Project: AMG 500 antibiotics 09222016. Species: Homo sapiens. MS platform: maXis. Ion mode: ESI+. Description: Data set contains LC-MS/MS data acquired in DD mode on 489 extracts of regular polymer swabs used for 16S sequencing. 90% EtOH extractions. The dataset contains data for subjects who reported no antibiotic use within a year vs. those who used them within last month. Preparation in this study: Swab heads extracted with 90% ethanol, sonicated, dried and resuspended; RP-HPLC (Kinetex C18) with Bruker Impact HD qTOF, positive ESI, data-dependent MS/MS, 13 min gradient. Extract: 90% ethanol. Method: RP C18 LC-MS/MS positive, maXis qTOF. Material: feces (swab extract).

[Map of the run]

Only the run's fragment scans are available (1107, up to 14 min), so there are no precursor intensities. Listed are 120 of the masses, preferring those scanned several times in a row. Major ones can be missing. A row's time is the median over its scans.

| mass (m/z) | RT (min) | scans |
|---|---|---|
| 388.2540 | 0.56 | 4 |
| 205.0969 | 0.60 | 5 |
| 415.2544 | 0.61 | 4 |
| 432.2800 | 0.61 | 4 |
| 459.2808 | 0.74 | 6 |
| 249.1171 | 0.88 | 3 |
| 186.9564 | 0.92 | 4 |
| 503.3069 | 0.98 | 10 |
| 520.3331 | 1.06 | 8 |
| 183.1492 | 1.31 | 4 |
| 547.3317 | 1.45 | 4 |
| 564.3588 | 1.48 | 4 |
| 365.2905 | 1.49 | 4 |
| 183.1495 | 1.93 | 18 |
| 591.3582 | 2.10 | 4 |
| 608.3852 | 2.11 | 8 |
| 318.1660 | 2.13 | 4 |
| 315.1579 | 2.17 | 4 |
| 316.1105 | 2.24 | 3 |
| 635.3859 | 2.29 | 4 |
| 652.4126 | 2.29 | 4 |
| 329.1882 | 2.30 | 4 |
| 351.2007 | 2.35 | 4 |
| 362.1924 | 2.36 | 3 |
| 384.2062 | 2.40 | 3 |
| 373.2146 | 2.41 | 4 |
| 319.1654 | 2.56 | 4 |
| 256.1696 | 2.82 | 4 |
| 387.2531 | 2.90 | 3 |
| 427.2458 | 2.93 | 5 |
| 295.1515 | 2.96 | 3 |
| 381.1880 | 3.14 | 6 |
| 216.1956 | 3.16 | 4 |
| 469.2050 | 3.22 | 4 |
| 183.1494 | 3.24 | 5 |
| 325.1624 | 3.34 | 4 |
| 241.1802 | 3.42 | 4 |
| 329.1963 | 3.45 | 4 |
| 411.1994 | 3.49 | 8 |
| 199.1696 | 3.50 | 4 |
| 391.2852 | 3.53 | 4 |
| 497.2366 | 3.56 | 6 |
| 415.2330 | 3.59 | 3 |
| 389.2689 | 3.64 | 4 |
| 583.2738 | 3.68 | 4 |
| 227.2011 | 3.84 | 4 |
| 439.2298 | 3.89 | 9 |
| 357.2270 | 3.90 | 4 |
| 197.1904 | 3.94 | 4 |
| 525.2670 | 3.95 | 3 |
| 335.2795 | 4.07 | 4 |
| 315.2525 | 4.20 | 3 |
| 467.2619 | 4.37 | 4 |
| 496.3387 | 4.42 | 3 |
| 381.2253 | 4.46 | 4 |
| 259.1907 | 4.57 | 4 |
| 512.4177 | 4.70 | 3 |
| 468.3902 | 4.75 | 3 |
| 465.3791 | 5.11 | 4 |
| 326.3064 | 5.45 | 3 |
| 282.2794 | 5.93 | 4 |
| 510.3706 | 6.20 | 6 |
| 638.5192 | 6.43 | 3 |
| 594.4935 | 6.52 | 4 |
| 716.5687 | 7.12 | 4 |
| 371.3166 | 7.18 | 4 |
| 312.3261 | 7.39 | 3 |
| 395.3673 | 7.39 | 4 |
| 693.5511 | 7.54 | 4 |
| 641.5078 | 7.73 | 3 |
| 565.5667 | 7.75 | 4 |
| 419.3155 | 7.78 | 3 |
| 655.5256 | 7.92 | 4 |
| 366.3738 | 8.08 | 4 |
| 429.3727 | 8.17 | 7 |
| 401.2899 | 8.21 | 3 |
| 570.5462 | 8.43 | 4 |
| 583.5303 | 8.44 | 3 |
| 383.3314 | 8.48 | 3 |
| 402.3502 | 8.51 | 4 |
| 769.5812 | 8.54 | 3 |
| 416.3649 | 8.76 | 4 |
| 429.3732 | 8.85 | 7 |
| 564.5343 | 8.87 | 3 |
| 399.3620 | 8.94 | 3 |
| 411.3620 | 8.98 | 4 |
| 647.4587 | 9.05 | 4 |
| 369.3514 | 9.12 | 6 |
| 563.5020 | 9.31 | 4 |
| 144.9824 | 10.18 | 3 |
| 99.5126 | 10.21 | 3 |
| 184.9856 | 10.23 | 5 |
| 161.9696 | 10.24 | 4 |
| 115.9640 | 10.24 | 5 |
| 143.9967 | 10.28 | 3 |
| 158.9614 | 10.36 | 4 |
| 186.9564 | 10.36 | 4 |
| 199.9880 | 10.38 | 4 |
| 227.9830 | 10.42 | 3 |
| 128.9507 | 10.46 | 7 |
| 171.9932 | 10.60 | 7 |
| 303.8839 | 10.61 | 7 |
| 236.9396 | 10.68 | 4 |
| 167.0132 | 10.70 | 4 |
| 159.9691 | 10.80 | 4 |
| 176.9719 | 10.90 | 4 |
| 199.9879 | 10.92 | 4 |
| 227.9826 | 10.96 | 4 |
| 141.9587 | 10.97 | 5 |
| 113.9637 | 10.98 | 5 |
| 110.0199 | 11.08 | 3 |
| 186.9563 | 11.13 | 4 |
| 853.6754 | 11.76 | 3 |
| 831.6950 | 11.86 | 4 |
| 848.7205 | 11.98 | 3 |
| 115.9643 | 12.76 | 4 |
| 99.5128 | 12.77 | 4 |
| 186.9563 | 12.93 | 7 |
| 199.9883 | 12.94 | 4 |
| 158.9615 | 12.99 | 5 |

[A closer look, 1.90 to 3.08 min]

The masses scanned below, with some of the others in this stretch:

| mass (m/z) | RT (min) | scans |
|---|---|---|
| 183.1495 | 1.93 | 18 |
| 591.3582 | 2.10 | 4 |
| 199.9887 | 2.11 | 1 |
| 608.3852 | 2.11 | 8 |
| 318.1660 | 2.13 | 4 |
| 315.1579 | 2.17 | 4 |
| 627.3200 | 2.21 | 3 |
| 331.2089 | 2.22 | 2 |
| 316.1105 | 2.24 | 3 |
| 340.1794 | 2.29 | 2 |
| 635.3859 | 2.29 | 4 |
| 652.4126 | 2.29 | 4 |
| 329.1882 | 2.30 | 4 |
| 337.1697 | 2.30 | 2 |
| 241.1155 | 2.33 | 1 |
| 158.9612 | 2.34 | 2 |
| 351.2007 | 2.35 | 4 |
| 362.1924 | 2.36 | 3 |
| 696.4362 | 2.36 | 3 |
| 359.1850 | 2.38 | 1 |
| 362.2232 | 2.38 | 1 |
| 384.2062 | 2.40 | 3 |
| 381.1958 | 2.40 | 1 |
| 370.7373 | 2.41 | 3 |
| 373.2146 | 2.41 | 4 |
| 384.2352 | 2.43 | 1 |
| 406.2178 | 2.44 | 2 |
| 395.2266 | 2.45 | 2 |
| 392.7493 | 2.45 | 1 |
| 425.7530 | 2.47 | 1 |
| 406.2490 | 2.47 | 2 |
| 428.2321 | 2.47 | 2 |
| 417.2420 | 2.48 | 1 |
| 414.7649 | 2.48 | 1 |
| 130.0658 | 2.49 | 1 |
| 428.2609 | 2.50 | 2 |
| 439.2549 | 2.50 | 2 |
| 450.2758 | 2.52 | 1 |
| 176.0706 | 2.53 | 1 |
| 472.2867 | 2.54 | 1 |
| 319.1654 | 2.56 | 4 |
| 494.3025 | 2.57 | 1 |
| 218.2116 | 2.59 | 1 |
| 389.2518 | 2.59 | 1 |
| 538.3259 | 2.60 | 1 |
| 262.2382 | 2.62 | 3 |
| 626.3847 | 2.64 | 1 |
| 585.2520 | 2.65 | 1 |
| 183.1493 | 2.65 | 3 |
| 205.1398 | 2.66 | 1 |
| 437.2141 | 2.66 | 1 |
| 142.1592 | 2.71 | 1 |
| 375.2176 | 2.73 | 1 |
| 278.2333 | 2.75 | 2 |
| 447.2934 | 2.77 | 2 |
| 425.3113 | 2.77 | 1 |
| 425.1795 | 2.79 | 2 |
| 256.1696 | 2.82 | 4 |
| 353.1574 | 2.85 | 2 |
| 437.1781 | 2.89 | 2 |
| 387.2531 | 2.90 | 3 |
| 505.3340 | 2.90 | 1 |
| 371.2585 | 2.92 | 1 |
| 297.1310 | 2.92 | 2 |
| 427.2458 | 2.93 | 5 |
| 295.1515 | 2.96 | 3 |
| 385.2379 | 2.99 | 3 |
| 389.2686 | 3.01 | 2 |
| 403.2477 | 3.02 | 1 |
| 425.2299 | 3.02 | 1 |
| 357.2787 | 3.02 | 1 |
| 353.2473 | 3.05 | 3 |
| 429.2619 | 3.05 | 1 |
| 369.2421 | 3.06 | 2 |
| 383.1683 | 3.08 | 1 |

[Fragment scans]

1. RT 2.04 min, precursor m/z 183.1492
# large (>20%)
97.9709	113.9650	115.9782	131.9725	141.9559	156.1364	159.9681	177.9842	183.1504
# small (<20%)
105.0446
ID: Ion formula C10H19N2O+; adduct and structure open. This scan alone may not settle the call. Much of the strong signal is not assigned to this ion.

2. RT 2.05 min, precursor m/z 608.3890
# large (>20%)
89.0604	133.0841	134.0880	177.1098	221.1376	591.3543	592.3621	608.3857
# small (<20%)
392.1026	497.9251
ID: Ion formula C26H58NO14+; adduct and structure open. This scan alone may not settle the call.

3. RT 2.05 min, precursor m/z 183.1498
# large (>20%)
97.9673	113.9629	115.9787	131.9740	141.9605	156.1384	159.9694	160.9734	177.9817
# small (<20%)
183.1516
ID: Ion formula probably C10H19N2O+. This scan alone may not settle the call. Much of the strong signal is not assigned to this ion.

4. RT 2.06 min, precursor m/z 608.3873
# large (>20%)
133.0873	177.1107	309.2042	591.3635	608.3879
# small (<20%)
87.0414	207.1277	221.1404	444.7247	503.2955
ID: Ion formula probably C26H58NO14+.

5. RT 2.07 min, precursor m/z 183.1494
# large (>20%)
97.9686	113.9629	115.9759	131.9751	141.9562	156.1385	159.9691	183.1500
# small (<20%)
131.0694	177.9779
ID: Likely formula C10H18N2O ([M+H]+, ion C10H19N2O+). Much of the strong signal is not assigned to this ion.

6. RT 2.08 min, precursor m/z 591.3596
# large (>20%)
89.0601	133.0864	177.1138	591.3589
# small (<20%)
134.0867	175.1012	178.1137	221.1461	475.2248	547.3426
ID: Likely HO-PEG13-OH, OCCOCCOCCOCCOCCOCCOCCOCCOCCOCCOCCOCCOCCO (C26H54O14, [M+H]+). Class: Organooxygen compounds.
Candidates for C26H54O14 [M+H]+, with the chance of each:
0.85 HO-PEG13-OH, OCCOCCOCCOCCOCCOCCOCCOCCOCCOCCOCCOCCOCCO
0.15 none of these
Peak formulas, by exact mass:
89.0601: C4H9O2+
133.0864: C6H13O3+
591.3589: precursor

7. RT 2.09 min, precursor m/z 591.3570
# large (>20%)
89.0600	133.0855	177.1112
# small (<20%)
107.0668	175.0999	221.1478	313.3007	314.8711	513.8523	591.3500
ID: Likely HO-PEG13-OH, OCCOCCOCCOCCOCCOCCOCCOCCOCCOCCOCCOCCOCCO (C26H54O14, [M+H]+).
Candidates for C26H54O14 [M+H]+, with the chance of each:
0.83 HO-PEG13-OH, OCCOCCOCCOCCOCCOCCOCCOCCOCCOCCOCCOCCOCCO
0.17 none of these
Peak formulas, by exact mass:
89.0600: C4H9O2+
133.0855: C6H13O3+
177.1112: C8H17O4+

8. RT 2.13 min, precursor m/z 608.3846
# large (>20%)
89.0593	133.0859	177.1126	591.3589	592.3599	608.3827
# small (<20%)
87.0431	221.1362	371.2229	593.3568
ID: Appears at about the same time as scan 6, and together they fit one molecule, C26H54O14, as [M+H]+ there and [M+NH4]+ here. Likely HO-PEG13-OH, OCCOCCOCCOCCOCCOCCOCCOCCOCCOCCOCCOCCOCCO (C26H54O14, [M+NH4]+). Class: Organooxygen compounds.
Candidates for C26H54O14 [M+NH4]+, with the chance of each:
0.85 HO-PEG13-OH, OCCOCCOCCOCCOCCOCCOCCOCCOCCOCCOCCOCCOCCO
0.15 none of these
Peak formulas, by exact mass:
87.0431: C4H7O2+
89.0593: C4H9O2+
133.0859: C6H13O3+
177.1126: C8H17O4+
591.3589: C26H55O14+ (loss of NH3)
608.3827: precursor

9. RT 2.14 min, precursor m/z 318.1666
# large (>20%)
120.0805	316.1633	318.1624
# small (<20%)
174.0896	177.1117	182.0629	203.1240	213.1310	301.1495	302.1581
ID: Fragments with one fitting formula: 120.0805 C8H10N+. No confident formula. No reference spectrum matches.

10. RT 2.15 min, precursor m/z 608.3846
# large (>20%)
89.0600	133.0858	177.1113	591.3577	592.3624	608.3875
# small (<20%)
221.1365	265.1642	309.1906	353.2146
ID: Appears at about the same time as scan 6, and the two masses fit one molecule, C26H54O14, as [M+H]+ there and [M+NH4]+ here. Likely HO-PEG13-OH, OCCOCCOCCOCCOCCOCCOCCOCCOCCOCCOCCOCCOCCO (C26H54O14, [M+NH4]+). Class: Organooxygen compounds.
Candidates for C26H54O14 [M+NH4]+, with the chance of each:
0.86 HO-PEG13-OH, OCCOCCOCCOCCOCCOCCOCCOCCOCCOCCOCCOCCOCCO
0.14 none of these
Peak formulas, by exact mass:
89.0600: C4H9O2+
133.0858: C6H13O3+
177.1113: C8H17O4+
265.1642: C12H25O6+
309.1906: C14H29O7+
591.3577: C26H55O14+ (loss of NH3)
608.3875: precursor

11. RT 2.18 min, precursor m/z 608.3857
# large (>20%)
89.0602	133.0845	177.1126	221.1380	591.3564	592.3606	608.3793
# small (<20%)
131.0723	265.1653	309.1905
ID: Comes out with scan 6, and together they fit one molecule, C26H54O14, as [M+H]+ there and [M+NH4]+ here. Without that clue: Fragments with one fitting formula: 89.0602 C4H9O2+. No confident formula. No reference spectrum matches.

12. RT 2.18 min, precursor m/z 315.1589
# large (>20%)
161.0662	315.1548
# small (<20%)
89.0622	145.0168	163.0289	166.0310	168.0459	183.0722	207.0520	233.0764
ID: No confident formula. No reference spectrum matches.

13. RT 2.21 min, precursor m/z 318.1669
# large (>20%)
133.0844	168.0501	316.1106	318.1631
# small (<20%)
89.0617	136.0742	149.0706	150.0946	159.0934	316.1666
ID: No confident formula. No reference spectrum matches.

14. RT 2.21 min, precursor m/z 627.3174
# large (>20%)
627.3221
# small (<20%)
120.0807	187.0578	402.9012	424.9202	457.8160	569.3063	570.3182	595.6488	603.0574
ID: Fragments with one fitting formula: 120.0807 C8H10N+. No confident formula. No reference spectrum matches.

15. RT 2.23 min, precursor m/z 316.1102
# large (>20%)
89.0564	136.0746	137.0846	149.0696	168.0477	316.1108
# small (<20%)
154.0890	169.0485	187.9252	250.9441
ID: Ion formula probably C16H18N3O2S+. This scan alone may not settle the call.

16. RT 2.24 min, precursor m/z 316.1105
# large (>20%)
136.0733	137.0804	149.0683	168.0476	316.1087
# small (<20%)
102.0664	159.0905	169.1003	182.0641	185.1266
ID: Fragments with one fitting formula: 169.1003 C13H13+. No confident formula. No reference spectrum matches.

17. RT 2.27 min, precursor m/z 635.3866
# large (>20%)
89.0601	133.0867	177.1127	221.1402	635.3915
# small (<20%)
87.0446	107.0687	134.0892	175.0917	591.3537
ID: [M+H]+ of C28H58O15; best candidate, uncertain: HO-PEG14-OH, OCCOCCOCCOCCOCCOCCOCCOCCOCCOCCOCCOCCOCCOCCO.
Candidates for C28H58O15 [M+H]+, with the chance of each:
0.65 HO-PEG14-OH, OCCOCCOCCOCCOCCOCCOCCOCCOCCOCCOCCOCCOCCOCCO
0.35 none of these
Peak formulas, by exact mass:
87.0446: C4H7O2+
89.0601: C4H9O2+
133.0867: C6H13O3+
177.1127: C8H17O4+
635.3915: precursor

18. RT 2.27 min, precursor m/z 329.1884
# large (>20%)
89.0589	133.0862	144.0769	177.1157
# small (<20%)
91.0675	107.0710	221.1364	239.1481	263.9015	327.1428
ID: Fragments with one fitting formula: 133.0862 C6H13O3+, 107.0710 C4H11O3+, 89.0589 C4H9O2+. No confident formula. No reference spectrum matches.

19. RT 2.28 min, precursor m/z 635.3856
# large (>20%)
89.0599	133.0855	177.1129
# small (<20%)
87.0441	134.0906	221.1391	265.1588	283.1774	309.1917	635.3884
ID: [M+H]+ of C28H58O15; best candidate, uncertain: HO-PEG14-OH, OCCOCCOCCOCCOCCOCCOCCOCCOCCOCCOCCOCCOCCOCCO.
Candidates for C28H58O15 [M+H]+, with the chance of each:
0.68 HO-PEG14-OH, OCCOCCOCCOCCOCCOCCOCCOCCOCCOCCOCCOCCOCCOCCO
0.32 none of these
Peak formulas, by exact mass:
87.0441: C4H7O2+
89.0599: C4H9O2+
133.0855: C6H13O3+
177.1129: C8H17O4+
221.1391: C10H21O5+
265.1588: C19H21O+
309.1917: C14H29O7+
635.3884: precursor

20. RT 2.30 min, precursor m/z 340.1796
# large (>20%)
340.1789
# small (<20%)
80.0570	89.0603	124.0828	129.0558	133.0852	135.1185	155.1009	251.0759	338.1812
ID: Fragments with one fitting formula: 89.0603 C4H9O2+. No confident formula. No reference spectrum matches.

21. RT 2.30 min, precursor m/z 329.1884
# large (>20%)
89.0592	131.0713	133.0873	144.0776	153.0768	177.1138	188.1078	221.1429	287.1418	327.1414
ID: Mass differences fit C3H6 to 287.1418. Fragments with one fitting formula: 89.0592 C4H9O2+. No confident formula. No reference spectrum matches.

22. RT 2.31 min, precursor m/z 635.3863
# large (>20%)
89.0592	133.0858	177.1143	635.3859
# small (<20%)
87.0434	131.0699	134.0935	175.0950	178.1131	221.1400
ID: Likely HO-PEG14-OH, OCCOCCOCCOCCOCCOCCOCCOCCOCCOCCOCCOCCOCCOCCO (C28H58O15, [M+H]+). Class: Organooxygen compounds. This scan alone may not settle the call.
Candidates for C28H58O15 [M+H]+, with the chance of each:
0.76 HO-PEG14-OH, OCCOCCOCCOCCOCCOCCOCCOCCOCCOCCOCCOCCOCCOCCO
0.24 none of these
Peak formulas, by exact mass:
87.0434: C4H7O2+
89.0592: C4H9O2+
131.0699: C6H11O3+
133.0858: C6H13O3+
635.3859: precursor

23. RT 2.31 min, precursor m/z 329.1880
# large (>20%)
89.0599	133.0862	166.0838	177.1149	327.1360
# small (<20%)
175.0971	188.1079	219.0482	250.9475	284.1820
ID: Fragments with one fitting formula: 133.0862 C6H13O3+, 89.0599 C4H9O2+. No confident formula. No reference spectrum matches.

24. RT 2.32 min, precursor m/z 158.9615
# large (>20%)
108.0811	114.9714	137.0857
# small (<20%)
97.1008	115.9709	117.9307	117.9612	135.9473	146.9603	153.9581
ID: Likely salt cluster ion. This scan alone may not settle the call.

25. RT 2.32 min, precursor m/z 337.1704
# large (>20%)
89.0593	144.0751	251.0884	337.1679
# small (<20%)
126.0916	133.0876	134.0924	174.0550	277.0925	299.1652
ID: Fragments with one fitting formula: 126.0916 C7H12NO+, 89.0593 C4H9O2+. No confident formula. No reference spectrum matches.

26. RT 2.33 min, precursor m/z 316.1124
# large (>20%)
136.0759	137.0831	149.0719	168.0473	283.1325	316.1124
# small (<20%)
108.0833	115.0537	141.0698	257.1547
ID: Tentatively Omeprazole 4-desmethylthioether, COc1ccc2nc(SCc3[nH]cc(C)c(=O)c3C)[nH]c2c1 or a related isomer (C16H17N3O2S, [M+H]+).
Candidates for C16H17N3O2S [M+H]+, with the chance of each:
0.45 Omeprazole 4-desmethylthioether, COc1ccc2nc(SCc3[nH]cc(C)c(=O)c3C)[nH]c2c1
0.04 COc1ccc2nc(SCc3ncc(CO)cc3C)[nH]c2c1 (in silico)
0.51 none of these
Peak formulas, by exact mass:
115.0537: C9H7+
136.0759: C8H10NO+
137.0831: C8H11NO+•
141.0698: C11H9+
168.0473: C8H10NOS+
283.1325: C16H17N3O2+•
316.1124: precursor

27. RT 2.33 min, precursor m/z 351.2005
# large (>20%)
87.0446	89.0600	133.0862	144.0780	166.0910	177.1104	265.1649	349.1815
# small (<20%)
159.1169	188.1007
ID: Ion formula probably C16H31O8+. This scan alone may not settle the call.
Peak formulas, by exact mass:
87.0446: C4H7O2+
89.0600: C4H9O2+
133.0862: C6H13O3+
159.1169: C12H15+
265.1649: C12H25O6+ (loss of C4H6O2)

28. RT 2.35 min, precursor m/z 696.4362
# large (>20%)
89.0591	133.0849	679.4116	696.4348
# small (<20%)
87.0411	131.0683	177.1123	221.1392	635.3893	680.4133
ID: Likely HO-PEG15-OH, OCCOCCOCCOCCOCCOCCOCCOCCOCCOCCOCCOCCOCCOCCOCCO (C30H62O16, [M+NH4]+). This scan alone may not settle the call.
Candidates for C30H62O16 [M+NH4]+, with the chance of each:
0.87 HO-PEG15-OH, OCCOCCOCCOCCOCCOCCOCCOCCOCCOCCOCCOCCOCCOCCOCCO
0.13 none of these
Peak formulas, by exact mass:
89.0591: C4H9O2+
133.0849: C6H13O3+
177.1123: C8H17O4+
221.1392: C10H21O5+
679.4116: C30H63O16+ (loss of NH3)
696.4348: precursor

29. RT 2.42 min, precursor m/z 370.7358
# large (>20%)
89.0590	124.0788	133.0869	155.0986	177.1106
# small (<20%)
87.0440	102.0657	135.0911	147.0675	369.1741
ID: Fragments with one fitting formula: 135.0911 C8H11N2+, 102.0657 C3H8N3O+, 89.0590 C4H9O2+, 87.0440 C4H7O2+. No confident formula. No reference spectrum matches.

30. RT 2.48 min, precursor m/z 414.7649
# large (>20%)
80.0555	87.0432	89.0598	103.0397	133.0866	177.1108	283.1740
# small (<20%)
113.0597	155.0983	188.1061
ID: Fragments with one fitting formula: 133.0866 C6H13O3+, 113.0597 C6H9O2+, 103.0397 C4H7O3+, 89.0598 C4H9O2+, 87.0432 C4H7O2+. No confident formula. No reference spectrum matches.

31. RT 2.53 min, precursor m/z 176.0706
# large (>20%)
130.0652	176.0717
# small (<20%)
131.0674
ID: Likely formula C10H9NO2 ([M+H]+, ion C10H10NO2+).
Candidates for C10H9NO2 [M+H]+, with the chance of each:
0.27 Indole-3-acetic acid, O=C(O)Cc1c[nH]c2ccccc12
0.73 none of these
Peak formulas, by exact mass:
130.0652: C9H8N+ (loss of CH2O2)
176.0717: precursor

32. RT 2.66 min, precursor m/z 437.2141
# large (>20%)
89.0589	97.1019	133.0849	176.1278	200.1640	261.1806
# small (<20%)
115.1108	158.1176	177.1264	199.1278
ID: Ion formula probably C18H33N2O10+.
Peak formulas, by exact mass:
89.0589: C4H9O2+
97.1019: C7H13+
115.1108: C7H15O+
133.0849: C6H13O3+
158.1176: C8H16NO2+
176.1278: C8H18NO3+
177.1264: C12H17O+
200.1640: C11H22NO2+
261.1806: C12H25N2O4+

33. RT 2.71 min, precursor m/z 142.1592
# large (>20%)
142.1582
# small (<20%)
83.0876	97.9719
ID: Ion formula probably C9H20N+. May be an in-source fragment.

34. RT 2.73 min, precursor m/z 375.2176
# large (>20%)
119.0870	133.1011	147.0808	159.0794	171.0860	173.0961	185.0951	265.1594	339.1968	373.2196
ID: Likely formula C22H30O5 ([M+H]+, ion C22H31O5+).
Peak formulas, by exact mass:
133.1011: C10H13+
147.0808: C10H11O+
159.0794: C11H11O+
173.0961: C12H13O+
185.0951: C13H13O+
265.1594: C19H21O+
339.1968: C22H27O3+ (loss of 2 H2O)

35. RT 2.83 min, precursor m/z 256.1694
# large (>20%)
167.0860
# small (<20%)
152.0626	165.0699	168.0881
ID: Ion formula C17H22NO+; adduct and structure open. Class: Benzene and substituted derivatives.
Peak formulas, by exact mass:
152.0626: C12H8+•
167.0860: C13H11+ (loss of C4H11NO)

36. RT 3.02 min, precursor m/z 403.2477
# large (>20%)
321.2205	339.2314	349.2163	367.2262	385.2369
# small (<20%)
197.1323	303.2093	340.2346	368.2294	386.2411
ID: Level 2: Dehydrocholic acid | C24H34O5 | [M+H]+ | CC(CCC(=O)O)C1CCC2C3C(=O)CC4CC(=O)CCC4(C)C3CC(=O)C12C. (Lipids and lipid-like molecules / Steroids and steroid derivatives).
Peak formulas, by exact mass:
197.1323: C15H17+
303.2093: C23H27+
321.2205: C23H29O+
339.2314: C23H31O2+ (loss of CH2O2 + H2O)
349.2163: C24H29O2+ (loss of 3 H2O)
367.2262: C24H31O3+ (loss of 2 H2O)
385.2369: C24H33O4+ (loss of H2O)

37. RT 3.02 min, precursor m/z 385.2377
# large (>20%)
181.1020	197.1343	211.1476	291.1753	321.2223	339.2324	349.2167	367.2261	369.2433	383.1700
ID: Comes out with scan 36, and the two masses fit one molecule, C24H34O5, as [M+H]+ there and [M+H-H2O]+ here. So this ion is probably C24H33O4+.
Peak formulas, by exact mass:
181.1020: C14H13+
211.1476: C16H19+
291.1753: C21H23O+
321.2223: C23H29O+ (loss of CH2O2 + H2O)
339.2324: C23H31O2+ (loss of CH2O2)
349.2167: C24H29O2+ (loss of 2 H2O)
367.2261: C24H31O3+ (loss of H2O)

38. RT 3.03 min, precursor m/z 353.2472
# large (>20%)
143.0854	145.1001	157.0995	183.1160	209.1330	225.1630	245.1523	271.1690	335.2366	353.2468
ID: Ion formula C24H33O2+; adduct and structure open.
Peak formulas, by exact mass:
143.0854: C11H11+
145.1001: C11H13+
183.1160: C14H15+
209.1330: C16H17+
225.1630: C17H21+
245.1523: C16H21O2+
271.1690: C18H23O2+ (loss of C6H10)
335.2366: C24H31O+ (loss of H2O)
353.2468: precursor

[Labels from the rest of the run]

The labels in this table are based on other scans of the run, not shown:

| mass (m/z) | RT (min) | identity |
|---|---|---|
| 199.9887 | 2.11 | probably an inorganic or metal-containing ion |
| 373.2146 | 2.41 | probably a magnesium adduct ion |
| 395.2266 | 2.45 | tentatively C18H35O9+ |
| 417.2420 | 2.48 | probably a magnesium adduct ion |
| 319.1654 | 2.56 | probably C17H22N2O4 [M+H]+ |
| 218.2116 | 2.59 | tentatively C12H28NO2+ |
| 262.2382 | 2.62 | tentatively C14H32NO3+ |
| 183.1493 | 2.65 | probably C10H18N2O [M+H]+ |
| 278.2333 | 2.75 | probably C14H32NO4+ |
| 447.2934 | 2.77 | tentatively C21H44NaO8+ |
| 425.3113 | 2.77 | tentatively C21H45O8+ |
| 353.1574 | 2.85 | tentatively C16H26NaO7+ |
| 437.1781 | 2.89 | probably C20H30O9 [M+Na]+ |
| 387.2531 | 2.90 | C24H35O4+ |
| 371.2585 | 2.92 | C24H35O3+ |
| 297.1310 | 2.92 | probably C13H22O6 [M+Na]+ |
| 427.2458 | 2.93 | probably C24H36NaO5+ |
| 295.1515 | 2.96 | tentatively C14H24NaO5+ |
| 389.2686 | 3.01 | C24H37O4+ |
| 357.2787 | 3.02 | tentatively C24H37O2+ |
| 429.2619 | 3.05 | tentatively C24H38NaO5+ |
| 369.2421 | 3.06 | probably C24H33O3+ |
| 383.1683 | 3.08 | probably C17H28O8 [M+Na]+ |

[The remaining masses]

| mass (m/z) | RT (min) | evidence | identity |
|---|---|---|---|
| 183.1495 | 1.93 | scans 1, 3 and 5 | probably C10H18N2O [M+H]+ (the spectrum may be mixed) |
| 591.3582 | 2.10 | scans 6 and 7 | likely HO-PEG13-OH, C26H54O14 [M+H]+, usually a lab contaminant |
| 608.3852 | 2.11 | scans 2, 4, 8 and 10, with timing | probably [M+NH4]+ of the molecule that gives 591.3582 (likely HO-PEG13-OH), usually a lab contaminant |
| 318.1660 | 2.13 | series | likely an ethoxylated polymer, one of a series 44.026 Da apart in neutral mass |
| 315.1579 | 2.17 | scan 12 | unlabelled |
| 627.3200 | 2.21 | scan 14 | unlabelled |
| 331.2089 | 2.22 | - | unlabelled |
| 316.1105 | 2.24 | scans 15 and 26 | tentatively Omeprazole 4-desmethylthioether or an isomer, C16H17N3O2S [M+H]+ |
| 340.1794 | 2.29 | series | likely an ethoxylated polymer, one of a series 44.026 Da apart in neutral mass |
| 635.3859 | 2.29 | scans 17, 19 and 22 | likely HO-PEG14-OH, C28H58O15 [M+H]+, usually a lab contaminant |
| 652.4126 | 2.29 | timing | probably [M+NH4]+ of the molecule that gives 635.3859 (likely HO-PEG14-OH), usually a lab contaminant |
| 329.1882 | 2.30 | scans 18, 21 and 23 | unlabelled |
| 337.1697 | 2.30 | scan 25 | unlabelled |
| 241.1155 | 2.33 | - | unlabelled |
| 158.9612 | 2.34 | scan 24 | probably a salt cluster ion |
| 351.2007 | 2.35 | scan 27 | tentatively C16H31O8+ |
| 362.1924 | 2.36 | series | likely an ethoxylated polymer, one of a series 44.026 Da apart in neutral mass |
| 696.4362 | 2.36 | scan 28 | likely HO-PEG15-OH, C30H62O16 [M+NH4]+, usually a lab contaminant |
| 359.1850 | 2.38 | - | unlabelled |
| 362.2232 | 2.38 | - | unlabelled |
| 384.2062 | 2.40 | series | likely an ethoxylated polymer, one of a series 44.026 Da apart in neutral mass |
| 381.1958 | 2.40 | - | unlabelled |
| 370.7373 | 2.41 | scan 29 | unlabelled |
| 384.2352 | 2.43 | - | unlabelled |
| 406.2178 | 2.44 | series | likely an ethoxylated polymer, one of a series 44.026 Da apart in neutral mass |
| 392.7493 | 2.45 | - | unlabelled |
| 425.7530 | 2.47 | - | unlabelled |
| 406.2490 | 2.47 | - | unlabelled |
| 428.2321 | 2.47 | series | likely an ethoxylated polymer, one of a series 44.026 Da apart in neutral mass |
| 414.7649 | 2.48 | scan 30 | unlabelled |
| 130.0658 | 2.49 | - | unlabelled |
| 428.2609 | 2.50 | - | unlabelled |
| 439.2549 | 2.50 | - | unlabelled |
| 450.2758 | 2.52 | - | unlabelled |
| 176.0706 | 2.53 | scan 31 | probably C10H9NO2 [M+H]+ |
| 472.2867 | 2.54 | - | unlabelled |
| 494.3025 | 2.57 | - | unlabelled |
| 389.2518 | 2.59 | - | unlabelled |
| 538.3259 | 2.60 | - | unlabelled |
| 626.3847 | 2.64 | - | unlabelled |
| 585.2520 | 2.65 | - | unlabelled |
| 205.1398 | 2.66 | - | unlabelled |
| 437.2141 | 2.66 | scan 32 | tentatively C18H33N2O10+ |
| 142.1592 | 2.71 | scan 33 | tentatively C9H20N+ |
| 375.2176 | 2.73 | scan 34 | probably C22H30O5 [M+H]+ |
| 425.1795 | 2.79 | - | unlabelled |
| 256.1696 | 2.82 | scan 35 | C17H22NO+ |
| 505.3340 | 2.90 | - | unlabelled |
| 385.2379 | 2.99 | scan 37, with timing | probably [M+H-H2O]+ of the molecule that gives 403.2477 (putatively Dehydrocholic acid) |
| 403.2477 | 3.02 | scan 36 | putatively Dehydrocholic acid, C24H34O5 [M+H]+ |
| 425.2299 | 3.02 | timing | probably [M+Na]+ of the molecule that gives 403.2477 (putatively Dehydrocholic acid) |
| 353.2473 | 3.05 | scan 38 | C24H33O2+ |

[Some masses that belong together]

- At 2.10 min, 2 masses probably come from one molecule, likely HO-PEG13-OH (C26H54O14), usually a lab contaminant: 591.3582 [M+H]+ and 608.3852 [M+NH4]+.
- At 2.29 min, 2 masses probably come from one molecule, likely HO-PEG14-OH (C28H58O15), usually a lab contaminant: 635.3859 [M+H]+ and 652.4126 [M+NH4]+.
- At 3.02 min, 3 masses probably come from one molecule, putatively Dehydrocholic acid (C24H34O5): 403.2477 [M+H]+, 425.2299 [M+Na]+ and 385.2379 [M+H-H2O]+.